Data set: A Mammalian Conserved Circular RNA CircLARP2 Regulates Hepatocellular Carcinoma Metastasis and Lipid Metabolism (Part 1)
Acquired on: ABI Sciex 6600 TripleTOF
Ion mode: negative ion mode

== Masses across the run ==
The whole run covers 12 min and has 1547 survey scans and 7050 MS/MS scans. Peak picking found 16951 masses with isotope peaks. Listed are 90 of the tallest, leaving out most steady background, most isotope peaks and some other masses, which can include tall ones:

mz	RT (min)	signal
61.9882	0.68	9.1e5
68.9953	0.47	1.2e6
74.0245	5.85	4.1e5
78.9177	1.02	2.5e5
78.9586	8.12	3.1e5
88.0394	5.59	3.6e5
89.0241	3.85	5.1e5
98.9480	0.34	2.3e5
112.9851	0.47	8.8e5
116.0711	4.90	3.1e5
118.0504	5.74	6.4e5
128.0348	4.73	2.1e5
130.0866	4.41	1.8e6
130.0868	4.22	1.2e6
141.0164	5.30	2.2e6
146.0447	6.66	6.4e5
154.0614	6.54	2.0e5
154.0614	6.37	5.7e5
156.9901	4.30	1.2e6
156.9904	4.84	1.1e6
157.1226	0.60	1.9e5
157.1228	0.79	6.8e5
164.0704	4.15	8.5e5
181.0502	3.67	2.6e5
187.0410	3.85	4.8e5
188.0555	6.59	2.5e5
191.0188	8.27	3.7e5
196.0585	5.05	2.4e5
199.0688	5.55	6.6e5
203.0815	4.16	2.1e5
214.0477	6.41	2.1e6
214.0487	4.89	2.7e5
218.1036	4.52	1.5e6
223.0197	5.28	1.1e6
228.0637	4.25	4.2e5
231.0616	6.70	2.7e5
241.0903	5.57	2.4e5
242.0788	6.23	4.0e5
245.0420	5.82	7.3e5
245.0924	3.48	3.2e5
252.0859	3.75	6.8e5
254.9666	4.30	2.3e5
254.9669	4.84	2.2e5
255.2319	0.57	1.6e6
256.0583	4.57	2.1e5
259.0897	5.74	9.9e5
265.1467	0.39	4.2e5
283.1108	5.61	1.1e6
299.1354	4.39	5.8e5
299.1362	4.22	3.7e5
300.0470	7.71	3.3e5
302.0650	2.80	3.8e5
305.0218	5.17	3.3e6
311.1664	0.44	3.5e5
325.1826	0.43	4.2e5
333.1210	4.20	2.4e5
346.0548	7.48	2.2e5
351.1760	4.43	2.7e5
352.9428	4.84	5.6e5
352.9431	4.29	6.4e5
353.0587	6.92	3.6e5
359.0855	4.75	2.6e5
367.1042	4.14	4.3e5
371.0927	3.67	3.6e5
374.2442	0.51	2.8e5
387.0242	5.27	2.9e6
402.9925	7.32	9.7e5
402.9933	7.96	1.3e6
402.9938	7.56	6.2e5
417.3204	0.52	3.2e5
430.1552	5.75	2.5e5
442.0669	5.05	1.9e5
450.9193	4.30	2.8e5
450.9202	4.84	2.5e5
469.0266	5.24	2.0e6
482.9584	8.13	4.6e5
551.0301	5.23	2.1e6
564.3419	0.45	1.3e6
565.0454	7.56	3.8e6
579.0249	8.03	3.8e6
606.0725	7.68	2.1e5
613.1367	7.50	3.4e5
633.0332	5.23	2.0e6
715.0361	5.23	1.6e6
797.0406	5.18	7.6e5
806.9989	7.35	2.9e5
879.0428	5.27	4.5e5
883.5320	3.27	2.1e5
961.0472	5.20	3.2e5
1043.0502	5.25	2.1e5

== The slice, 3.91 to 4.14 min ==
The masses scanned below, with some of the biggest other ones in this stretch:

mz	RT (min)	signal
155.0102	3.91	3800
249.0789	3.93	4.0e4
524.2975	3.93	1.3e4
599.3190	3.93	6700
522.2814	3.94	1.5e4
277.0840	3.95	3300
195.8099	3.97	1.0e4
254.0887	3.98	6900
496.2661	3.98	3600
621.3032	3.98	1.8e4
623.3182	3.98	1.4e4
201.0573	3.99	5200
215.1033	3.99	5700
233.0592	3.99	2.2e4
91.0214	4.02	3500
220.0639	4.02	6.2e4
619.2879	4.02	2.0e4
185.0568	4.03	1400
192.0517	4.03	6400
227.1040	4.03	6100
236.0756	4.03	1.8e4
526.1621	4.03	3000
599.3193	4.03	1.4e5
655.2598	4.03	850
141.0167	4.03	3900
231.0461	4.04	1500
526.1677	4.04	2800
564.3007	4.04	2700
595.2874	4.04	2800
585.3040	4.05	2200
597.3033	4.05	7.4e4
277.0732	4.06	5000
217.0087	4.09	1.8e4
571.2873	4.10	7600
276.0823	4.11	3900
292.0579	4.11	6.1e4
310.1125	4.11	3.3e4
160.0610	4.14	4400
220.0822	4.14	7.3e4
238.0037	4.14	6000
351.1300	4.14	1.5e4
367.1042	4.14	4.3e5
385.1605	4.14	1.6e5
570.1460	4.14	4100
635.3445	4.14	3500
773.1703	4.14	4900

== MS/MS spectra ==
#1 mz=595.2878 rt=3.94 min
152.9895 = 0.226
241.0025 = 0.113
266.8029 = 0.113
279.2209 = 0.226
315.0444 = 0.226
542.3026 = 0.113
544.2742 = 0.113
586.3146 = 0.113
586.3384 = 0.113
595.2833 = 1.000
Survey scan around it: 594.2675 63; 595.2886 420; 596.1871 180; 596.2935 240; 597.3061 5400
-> A weak lead: LPI 18:2, C27H49O12P, [M-H]-.

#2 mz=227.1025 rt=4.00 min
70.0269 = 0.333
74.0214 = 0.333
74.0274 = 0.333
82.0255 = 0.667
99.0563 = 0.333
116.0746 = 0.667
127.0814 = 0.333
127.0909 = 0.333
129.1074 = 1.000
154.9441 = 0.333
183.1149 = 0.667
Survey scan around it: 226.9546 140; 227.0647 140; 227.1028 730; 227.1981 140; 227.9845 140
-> Ion formula probably C10H15N2O4-. This scan alone may not settle the call. Some main peaks are unassigned, so the spectrum may be mixed. The spectrum may be mixed.

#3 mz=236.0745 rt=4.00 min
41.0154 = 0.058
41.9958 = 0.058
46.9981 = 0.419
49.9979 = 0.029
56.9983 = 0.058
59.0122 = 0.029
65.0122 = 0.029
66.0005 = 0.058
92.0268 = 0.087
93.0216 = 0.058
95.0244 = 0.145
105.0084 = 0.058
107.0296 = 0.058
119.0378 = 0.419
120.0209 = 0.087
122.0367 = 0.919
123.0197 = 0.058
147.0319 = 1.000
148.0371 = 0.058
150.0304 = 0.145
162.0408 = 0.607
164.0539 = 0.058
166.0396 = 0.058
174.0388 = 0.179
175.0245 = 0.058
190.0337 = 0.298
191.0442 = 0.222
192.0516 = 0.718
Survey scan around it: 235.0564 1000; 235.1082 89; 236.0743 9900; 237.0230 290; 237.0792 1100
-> Losses from the precursor: C2H6O to 190.0337. Small ions: 56.9983 C2HO2-.

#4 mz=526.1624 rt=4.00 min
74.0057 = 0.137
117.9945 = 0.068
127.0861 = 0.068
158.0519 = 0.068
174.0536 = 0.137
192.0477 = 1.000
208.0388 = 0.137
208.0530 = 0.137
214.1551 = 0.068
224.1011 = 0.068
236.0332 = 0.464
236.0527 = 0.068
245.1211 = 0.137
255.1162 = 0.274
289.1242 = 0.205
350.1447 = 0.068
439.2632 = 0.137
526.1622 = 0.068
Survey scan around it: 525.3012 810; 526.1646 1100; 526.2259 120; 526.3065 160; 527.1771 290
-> Ion formula C26H28N3O7S-; adduct and structure open. (p = 0.92). Likely class: Peptidomimetics. This scan alone may not settle the call.
Peak formulas, by exact mass: 74.0057: C2H4NS-; 192.0477: C10H10NOS-; 214.1551: C10H20N3O2-; 245.1211: C12H21O3S-; 350.1447: C18H24NO4S-; 526.1622: C26H28N3O7S- (precursor)

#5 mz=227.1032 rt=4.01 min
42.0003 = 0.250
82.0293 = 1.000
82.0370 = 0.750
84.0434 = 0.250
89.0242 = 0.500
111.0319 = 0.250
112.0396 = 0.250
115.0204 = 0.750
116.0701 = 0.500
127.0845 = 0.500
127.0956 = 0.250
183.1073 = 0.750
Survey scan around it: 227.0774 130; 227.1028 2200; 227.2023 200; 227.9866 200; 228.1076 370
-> Ion formula probably C10H15N2O4-.

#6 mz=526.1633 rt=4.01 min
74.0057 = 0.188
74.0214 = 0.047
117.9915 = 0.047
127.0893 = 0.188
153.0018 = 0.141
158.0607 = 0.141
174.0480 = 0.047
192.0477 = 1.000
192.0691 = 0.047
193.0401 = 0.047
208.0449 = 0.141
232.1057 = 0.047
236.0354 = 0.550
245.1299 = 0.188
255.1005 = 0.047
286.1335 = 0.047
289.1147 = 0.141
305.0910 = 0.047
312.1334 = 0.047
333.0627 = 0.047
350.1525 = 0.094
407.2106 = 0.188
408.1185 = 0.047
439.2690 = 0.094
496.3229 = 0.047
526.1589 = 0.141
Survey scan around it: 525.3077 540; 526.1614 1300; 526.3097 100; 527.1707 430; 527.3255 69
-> Ion C26H28N3O7S-, likely [M-H]- of C26H29N3O7S; structure open. (p = 0.88). Likely class: Peptidomimetics.
Structure candidates for C26H29N3O7S [M-H]-, most likely first: CC1(C)SC(C(NC(=O)Cc2ccccc2)C(=O)O)N(C(=O)CNC(=O)Cc2ccccc2)C1C(=O)O, p=0.26; not listed, p=0.74
Peak formulas, by exact mass: 74.0057: C2H4NS-; 153.0018: C7H5O2S-; 158.0607: C10H8NO-; 192.0477: C10H10NOS-; 192.0691: C7H14NO3S-; 245.1299: C14H17N2O2-; 305.0910: C18H13N2O3-; 312.1334: C17H18N3O3-; 526.1589: C26H28N3O7S- (precursor)

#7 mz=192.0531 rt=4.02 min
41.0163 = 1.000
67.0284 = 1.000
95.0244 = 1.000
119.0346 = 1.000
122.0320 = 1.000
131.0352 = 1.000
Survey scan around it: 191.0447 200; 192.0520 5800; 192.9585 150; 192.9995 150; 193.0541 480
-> Ion formula probably C7H6N5O2-. Some main peaks are unassigned, so the spectrum may be mixed.

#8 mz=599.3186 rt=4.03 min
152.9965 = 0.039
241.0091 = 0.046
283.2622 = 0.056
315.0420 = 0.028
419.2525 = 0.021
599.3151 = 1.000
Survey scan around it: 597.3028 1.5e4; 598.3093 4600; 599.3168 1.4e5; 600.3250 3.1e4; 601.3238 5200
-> Fragments are those of a lysophosphatidylinositol. Mass fits LPI 18:0, C27H53O12P, as [M-H]-. The spectrum gives chain length, not branching or attachment site.
Peak formulas, by exact mass: 152.9965: C3H6O5P-; 283.2622: C18H35O2-; 599.3151: C27H52O12P- (precursor)

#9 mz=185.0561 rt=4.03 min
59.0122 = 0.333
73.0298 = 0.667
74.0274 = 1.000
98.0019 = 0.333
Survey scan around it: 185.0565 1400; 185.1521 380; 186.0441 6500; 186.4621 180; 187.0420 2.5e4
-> Ion formula C7H9N2O4-; adduct and structure open. This scan alone may not settle the call. Some main peaks are unassigned, so the spectrum may be mixed.

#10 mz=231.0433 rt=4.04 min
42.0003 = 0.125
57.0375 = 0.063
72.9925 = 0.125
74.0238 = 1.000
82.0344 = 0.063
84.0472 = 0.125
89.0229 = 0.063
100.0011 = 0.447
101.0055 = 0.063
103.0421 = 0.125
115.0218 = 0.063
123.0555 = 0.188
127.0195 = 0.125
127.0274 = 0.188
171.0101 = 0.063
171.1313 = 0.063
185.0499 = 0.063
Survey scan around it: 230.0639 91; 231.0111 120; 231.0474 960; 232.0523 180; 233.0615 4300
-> Ion C8H11N2O4S-, likely [M-H]- of C8H12N2O4S; structure open. This scan alone may not settle the call. (p = 0.89).
Peak formulas, by exact mass: 72.9925: C2HO3-; 74.0238: C2H4NO2-; 115.0218: C5H7OS-; 123.0555: C6H7N2O-

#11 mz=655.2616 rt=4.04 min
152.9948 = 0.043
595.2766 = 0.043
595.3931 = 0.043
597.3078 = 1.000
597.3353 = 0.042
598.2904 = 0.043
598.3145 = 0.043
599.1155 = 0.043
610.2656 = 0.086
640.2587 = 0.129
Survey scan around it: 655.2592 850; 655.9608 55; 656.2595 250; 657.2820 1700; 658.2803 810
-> Ion formula probably C29H49ClO12P-. Another ion of the same compound would help confirm this. Some main peaks are unassigned, so the spectrum may be mixed.

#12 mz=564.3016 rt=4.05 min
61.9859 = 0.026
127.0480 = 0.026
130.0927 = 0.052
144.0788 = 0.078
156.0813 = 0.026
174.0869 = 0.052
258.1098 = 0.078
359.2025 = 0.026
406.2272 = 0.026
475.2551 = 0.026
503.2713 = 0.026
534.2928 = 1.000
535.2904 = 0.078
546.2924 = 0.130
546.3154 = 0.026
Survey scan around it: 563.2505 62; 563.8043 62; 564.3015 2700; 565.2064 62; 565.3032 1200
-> Losses from the precursor: H2O to 546.2924, CH2O to 534.2928. Small ions: 174.0869 C6H12N3O3-. Ranked ion formulas (unconfirmed): C27H42N5O8- 0.09.

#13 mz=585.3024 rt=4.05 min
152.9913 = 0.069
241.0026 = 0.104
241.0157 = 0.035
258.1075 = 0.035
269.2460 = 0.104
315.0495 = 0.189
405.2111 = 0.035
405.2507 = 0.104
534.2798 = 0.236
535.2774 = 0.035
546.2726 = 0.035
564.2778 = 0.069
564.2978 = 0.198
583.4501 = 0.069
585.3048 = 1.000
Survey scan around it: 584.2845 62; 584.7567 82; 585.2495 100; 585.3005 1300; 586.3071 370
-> A weak lead: LPI 17:0, C26H51O12P, [M-H]-. (p = 0.51).
Peak formulas, by exact mass: 269.2460: C17H33O2-; 405.2111: C19H33O9-; 405.2507: C20H37O8-; 585.3048: C26H50O12P- (precursor)

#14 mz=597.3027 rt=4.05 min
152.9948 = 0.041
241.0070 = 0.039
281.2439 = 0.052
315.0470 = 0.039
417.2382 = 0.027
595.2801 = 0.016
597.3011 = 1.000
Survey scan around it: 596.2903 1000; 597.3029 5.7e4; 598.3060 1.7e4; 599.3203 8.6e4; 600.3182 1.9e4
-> Ion formula C27H50O12P-; adduct and structure open. (p = 1.00).
Peak formulas, by exact mass: 152.9948: C3H6O5P-; 417.2382: C21H38O6P-; 597.3011: C27H50O12P- (precursor)

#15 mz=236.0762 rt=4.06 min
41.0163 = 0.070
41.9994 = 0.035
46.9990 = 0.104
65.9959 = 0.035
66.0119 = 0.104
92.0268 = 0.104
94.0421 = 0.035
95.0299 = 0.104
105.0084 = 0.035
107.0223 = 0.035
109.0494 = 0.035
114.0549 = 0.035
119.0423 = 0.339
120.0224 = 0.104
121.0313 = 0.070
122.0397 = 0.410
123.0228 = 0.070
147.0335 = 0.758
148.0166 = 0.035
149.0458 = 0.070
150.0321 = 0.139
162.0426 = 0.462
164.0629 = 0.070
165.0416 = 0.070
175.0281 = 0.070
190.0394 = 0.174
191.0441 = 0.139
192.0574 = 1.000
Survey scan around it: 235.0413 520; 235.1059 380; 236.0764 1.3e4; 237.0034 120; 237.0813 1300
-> Ion formula C9H10N5O3-; adduct and structure open. This scan alone may not settle the call.

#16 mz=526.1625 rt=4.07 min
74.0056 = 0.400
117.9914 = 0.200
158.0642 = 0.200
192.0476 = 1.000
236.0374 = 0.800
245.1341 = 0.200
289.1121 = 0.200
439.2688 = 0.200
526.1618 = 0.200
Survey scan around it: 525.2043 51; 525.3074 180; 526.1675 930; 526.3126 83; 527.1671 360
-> Ion C26H28N3O7S-, likely [M-H]- of C26H29N3O7S; structure open. (p = 0.72).
Structure candidates for C26H29N3O7S [M-H]-, most likely first: CC1(C)SC(C(NC(=O)Cc2ccccc2)C(=O)O)N(C(=O)CNC(=O)Cc2ccccc2)C1C(=O)O, p=0.25; not listed, p=0.75
Peak formulas, by exact mass: 74.0056: C2H4NS-; 158.0642: C7H12NOS-; 192.0476: C10H10NOS-; 236.0374: C11H10NO3S-; 289.1121: C13H21O5S-; 526.1618: C26H28N3O7S- (precursor)

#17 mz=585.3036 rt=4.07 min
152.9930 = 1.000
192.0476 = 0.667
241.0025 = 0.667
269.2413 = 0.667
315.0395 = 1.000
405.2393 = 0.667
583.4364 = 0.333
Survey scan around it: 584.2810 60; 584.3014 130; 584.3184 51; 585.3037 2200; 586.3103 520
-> Ion formula C26H50O12P-; adduct and structure open.

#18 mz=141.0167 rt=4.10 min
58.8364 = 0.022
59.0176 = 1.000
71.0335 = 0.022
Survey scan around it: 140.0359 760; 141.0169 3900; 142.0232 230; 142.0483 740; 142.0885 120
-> Ion formula probably C4H6NaO4-. Another ion of the same compound would help confirm this. Some main peaks are unassigned, so the spectrum may be mixed.

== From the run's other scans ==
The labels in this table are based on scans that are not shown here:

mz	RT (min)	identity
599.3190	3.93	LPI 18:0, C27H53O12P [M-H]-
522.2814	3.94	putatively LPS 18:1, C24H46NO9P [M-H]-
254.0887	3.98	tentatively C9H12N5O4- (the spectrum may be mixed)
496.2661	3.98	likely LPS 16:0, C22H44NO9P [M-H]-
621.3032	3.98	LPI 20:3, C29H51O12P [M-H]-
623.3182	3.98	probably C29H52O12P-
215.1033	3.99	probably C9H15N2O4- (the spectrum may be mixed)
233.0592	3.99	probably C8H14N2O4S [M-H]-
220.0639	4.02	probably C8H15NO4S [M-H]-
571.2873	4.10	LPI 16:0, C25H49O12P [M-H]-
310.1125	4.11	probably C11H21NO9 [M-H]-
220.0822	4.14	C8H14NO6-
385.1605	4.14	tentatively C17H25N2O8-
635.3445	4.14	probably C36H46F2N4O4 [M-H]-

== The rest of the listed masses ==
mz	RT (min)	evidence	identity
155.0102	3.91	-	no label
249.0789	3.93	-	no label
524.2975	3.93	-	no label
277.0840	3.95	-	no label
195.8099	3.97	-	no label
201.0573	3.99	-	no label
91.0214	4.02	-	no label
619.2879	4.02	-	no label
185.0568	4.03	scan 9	probably C7H9N2O4- (the spectrum may be mixed)
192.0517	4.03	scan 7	tentatively C7H6N5O2- (the spectrum may be mixed)
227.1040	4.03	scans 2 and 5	tentatively C10H15N2O4- (the spectrum may be mixed)
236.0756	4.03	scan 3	no label
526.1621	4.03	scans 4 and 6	probably C26H29N3O7S [M-H]-
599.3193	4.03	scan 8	LPI 18:0, C27H53O12P [M-H]-
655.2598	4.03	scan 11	tentatively C29H49ClO12P- (the spectrum may be mixed)
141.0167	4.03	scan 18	tentatively C4H6NaO4- (the spectrum may be mixed)
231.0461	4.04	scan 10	probably C8H12N2O4S [M-H]-
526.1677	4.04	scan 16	probably C26H29N3O7S [M-H]-
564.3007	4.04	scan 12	no label
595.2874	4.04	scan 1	tentatively LPI 18:2, C27H49O12P [M-H]-
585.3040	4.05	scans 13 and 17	tentatively LPI 17:0, C26H51O12P [M-H]-
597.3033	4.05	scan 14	C27H50O12P-
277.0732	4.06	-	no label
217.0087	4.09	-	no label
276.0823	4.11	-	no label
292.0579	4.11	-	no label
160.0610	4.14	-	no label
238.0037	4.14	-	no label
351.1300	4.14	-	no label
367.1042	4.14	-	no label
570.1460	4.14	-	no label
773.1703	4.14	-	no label